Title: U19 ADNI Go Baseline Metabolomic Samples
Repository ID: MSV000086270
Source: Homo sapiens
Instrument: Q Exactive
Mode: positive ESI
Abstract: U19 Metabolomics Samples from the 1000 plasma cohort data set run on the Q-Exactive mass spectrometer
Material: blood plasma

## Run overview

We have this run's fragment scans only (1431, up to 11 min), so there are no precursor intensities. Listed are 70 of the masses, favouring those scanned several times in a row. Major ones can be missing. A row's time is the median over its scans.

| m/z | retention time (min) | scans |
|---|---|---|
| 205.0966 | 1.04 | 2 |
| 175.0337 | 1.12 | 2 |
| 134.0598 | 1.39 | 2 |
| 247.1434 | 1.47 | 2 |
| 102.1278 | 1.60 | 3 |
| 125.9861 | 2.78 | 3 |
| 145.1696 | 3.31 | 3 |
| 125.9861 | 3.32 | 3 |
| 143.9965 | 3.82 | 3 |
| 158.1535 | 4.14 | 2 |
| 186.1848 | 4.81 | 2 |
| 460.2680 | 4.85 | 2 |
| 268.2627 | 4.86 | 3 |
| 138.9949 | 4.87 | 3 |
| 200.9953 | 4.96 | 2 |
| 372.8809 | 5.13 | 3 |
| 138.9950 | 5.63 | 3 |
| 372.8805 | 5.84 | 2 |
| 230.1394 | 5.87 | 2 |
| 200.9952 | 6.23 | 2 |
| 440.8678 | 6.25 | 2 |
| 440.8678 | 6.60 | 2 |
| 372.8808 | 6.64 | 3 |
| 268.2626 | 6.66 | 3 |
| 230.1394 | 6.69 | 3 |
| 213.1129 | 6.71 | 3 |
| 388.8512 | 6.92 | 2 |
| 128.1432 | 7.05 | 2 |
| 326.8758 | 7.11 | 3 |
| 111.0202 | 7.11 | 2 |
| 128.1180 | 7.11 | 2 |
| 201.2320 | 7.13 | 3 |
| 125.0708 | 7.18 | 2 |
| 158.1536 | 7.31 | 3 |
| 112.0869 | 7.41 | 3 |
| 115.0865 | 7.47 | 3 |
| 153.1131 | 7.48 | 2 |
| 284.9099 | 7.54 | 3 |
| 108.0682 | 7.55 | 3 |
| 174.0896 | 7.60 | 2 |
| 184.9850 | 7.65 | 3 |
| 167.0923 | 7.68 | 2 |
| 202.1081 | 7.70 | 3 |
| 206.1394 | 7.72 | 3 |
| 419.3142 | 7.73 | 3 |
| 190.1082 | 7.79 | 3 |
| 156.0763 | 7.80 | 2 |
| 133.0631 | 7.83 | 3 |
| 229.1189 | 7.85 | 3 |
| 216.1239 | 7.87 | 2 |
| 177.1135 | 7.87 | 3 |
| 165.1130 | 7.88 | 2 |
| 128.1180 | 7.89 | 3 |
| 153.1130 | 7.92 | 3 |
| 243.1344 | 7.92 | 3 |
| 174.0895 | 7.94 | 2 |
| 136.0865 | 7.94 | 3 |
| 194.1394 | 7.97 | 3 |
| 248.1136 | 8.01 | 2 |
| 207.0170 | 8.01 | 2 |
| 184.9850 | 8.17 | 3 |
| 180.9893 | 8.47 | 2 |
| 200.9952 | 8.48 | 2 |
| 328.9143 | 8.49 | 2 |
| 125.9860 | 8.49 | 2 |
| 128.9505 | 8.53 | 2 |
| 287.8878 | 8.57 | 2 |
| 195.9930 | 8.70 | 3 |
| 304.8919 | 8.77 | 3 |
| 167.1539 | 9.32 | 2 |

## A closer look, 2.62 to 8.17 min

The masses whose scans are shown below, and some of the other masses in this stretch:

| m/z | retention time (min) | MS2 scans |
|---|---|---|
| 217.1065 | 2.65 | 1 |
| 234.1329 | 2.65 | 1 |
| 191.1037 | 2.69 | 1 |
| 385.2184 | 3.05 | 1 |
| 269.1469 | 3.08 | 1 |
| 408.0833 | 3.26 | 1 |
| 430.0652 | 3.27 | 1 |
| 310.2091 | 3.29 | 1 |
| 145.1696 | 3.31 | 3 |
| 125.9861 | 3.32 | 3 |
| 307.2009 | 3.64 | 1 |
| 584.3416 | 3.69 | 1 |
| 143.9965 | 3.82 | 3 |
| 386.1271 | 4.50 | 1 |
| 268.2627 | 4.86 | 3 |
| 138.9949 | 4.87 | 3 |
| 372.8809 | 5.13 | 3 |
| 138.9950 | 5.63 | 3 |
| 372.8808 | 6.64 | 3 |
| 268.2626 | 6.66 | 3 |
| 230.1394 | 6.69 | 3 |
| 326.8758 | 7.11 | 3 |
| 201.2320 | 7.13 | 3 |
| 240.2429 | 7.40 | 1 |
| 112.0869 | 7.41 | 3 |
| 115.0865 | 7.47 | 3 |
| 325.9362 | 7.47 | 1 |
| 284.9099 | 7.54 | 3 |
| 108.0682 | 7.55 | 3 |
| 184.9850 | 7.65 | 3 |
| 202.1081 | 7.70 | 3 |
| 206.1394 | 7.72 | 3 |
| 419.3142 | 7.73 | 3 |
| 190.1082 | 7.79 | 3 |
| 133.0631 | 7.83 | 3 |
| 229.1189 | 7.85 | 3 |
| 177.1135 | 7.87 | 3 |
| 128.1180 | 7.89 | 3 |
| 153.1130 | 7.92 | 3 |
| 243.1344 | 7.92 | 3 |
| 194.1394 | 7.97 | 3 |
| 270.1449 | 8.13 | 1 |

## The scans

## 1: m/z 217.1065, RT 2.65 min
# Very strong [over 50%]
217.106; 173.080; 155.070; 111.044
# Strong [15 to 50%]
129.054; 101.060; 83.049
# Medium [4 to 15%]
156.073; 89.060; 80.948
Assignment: The ion is C10H17O5+.
Peaks:
  217.106: C10H17O5+ (precursor)
  173.080: C8H13O4+ (C2H4O lost)
  155.070: C8H11O3+ (C2H6O2 lost)
  129.054: C6H9O3+ (C4H8O2 lost)
  111.044: C6H7O2+
  101.060: C5H9O2+
  89.060: C4H9O2+
  83.049: C5H7O+

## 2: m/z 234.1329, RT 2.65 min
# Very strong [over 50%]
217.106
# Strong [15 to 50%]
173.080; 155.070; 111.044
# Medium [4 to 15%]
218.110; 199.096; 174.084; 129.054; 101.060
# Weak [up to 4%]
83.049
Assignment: The ion is C10H20NO5+.
Peaks:
  217.106: C10H17O5+ (NH3 lost)
  199.096: C10H15O4+ (H2O + NH3 lost)
  173.080: C8H13O4+ (C2H7NO lost)
  155.070: C8H11O3+
  129.054: C6H9O3+
  111.044: C6H7O2+
  101.060: C5H9O2+

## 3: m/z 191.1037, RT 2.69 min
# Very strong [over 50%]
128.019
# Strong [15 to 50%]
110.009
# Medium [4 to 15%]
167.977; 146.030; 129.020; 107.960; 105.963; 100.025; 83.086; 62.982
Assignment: The ion is C10H16NaO2+. Another ion of the same compound would help confirm this. Much of the strong signal is not assigned to this ion.

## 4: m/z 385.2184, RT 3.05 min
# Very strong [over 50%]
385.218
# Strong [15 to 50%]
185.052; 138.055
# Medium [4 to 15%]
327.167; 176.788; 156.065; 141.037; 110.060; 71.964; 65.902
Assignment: Best ion formula, uncertain: C18H34NaO7+. Another ion of the same compound would help confirm this.

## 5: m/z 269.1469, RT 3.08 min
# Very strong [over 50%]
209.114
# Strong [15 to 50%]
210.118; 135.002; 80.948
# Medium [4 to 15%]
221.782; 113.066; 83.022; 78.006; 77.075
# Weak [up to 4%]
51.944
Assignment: Best ion formula, uncertain: C12H18N6Na+. Another ion of the same compound would help confirm this. Much of the strong signal is not assigned to this ion.

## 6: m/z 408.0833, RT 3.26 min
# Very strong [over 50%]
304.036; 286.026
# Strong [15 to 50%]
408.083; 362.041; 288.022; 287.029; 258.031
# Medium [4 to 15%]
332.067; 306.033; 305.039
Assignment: [M+H]+ of C19H18ClNO7; best candidate, uncertain: CCOC(=O)c1c(COCC(=O)O)nc(C)c(C(=O)O)c1-c1ccccc1Cl.
Candidates for C19H18ClNO7 [M+H]+, with the chance of each:
  CCOC(=O)c1c(COCC(=O)O)nc(C)c(C(=O)O)c1-c1ccccc1Cl: 0.68
  CCOC(=O)c1c(C)nc(CO)c(C(=O)OCC(=O)O)c1-c1ccccc1Cl (in silico): 0.03
  other: 0.29
Peaks:
  408.083: C19H19ClNO7+ (precursor)
  362.041: C17H13ClNO6+ (C2H6O lost)
  304.036: C15H11ClNO4+
  286.026: C15H9ClNO3+
  258.031: C14H9ClNO2+

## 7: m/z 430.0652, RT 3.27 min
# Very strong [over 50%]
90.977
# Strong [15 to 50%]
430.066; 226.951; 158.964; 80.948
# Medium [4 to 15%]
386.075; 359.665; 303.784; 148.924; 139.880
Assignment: Elutes with scan 6, and the two masses fit one molecule, C19H18ClNO7, as [M+H]+ there and [M+Na]+ here. That would make the ion C19H18ClNNaO7+.

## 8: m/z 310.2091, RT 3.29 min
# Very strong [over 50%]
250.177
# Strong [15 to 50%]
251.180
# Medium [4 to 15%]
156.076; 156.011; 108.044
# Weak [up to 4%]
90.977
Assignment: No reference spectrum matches. Formula: undetermined. Fragments with one fitting formula: 108.044 C6H6NO+.

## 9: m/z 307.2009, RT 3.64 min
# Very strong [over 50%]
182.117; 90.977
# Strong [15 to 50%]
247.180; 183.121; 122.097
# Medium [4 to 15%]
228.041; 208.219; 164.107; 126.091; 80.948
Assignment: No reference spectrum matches. Formula: undetermined. Mass differences fit C2H4O2 to 247.180. Fragments with one fitting formula: 164.107 C10H14NO+, 126.091 C7H12NO+, 122.097 C8H12N+.

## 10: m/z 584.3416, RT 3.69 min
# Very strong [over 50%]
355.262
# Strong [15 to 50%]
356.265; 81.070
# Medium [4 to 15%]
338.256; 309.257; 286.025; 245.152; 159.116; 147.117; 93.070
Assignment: Likely formula C30H46O10 ([M+NH4]+, ion C30H50NO10+). Class: Steroids and steroid derivatives.
Peaks:
  355.262: C24H35O2+
  309.257: C23H33+
  245.152: C16H21O2+
  159.116: C12H15+
  147.117: C11H15+
  93.070: C7H9+
  81.070: C6H9+

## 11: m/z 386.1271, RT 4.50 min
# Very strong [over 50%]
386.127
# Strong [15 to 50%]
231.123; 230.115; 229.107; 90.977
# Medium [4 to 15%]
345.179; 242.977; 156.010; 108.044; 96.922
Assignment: Best ion formula, uncertain: C18H20N5O3S+.
Peaks:
  386.127: C18H20N5O3S+ (precursor)
  231.123: C12H15N4O+
  229.107: C12H13N4O+
  156.010: C6H6NO2S+
  108.044: C6H6NO+

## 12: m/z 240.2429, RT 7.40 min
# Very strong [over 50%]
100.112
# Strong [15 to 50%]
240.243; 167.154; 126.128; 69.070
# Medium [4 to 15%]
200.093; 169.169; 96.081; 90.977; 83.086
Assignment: Likely formula C14H29N3 ([M+H]+, ion C14H30N3+).
Peaks:
  240.243: C14H30N3+ (precursor)
  169.169: C10H21N2+ (C4H9N lost)
  167.154: C10H19N2+ (C4H11N lost)
  126.128: C8H16N+
  100.112: C6H14N+
  96.081: C6H10N+
  83.086: C6H11+
  69.070: C5H9+

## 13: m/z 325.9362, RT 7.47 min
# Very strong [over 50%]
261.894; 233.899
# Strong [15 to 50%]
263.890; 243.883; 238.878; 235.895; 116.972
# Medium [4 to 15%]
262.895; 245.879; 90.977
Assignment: Reads as inorganic or metal-containing ion.

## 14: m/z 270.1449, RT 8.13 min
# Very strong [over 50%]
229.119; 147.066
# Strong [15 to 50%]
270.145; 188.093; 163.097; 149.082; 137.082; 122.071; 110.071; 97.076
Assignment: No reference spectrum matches. Formula candidates: C13H16N7+, score 0.17. Fragments with one fitting formula: 163.097 C8H11N4+, 149.082 C7H9N4+, 147.066 C7H7N4+, 137.082 C6H9N4+, 122.071 C6H8N3+, 110.071 C5H8N3+, 97.076 C5H9N2+. Often a marker: 110.071 (histidine immonium); isomers are possible.

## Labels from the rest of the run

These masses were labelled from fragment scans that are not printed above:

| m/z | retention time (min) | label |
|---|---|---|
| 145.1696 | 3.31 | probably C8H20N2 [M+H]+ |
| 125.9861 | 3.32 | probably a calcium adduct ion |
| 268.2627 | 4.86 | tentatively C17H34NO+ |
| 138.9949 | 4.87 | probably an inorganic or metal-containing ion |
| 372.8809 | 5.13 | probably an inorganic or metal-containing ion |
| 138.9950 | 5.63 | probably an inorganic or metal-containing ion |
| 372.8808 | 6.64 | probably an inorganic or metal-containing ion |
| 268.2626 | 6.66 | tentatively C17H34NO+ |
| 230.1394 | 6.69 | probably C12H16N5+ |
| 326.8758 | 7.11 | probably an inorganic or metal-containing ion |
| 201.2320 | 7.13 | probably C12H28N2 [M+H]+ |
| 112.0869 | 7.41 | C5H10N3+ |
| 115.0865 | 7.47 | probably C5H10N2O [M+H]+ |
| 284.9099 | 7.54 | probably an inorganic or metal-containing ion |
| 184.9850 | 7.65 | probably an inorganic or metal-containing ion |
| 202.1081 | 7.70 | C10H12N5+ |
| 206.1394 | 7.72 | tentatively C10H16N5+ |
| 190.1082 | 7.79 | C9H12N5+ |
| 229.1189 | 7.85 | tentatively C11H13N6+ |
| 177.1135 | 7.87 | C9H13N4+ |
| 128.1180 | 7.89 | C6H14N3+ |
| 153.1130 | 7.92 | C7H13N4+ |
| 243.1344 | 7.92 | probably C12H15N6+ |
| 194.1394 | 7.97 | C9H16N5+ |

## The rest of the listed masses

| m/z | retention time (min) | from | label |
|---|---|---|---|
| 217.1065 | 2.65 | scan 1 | C10H17O5+ |
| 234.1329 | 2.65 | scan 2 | C10H20NO5+ |
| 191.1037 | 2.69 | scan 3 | probably C10H16NaO2+ (the spectrum may be mixed) |
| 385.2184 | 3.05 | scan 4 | tentatively C18H34NaO7+ |
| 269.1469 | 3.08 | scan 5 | tentatively C12H18N6Na+ (the spectrum may be mixed) |
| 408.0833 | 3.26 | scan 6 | tentatively CCOC(=O)c1c(COCC(=O)O)nc(C)c(C(=O)O)c1-c1ccccc1Cl, C19H18ClNO7 [M+H]+ |
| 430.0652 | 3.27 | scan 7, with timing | probably [M+Na]+ of the molecule that gives 408.0833 (C19H18ClNO7) |
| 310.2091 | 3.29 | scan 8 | unknown |
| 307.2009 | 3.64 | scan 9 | unknown |
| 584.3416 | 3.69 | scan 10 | probably C30H46O10 [M+NH4]+ |
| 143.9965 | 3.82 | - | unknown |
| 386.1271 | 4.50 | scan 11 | tentatively C18H20N5O3S+ |
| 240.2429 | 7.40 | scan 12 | probably C14H29N3 [M+H]+ |
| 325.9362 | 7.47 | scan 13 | probably an inorganic or metal-containing ion |
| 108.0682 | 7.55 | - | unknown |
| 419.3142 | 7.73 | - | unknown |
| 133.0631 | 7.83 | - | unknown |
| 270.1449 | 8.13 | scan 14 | unknown |

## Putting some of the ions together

- At 3.26 min, 2 masses probably come from one molecule, tentatively CCOC(=O)c1c(COCC(=O)O)nc(C)c(C(=O)O)c1-c1ccccc1Cl (C19H18ClNO7): 408.0833 [M+H]+ and 430.0652 [M+Na]+.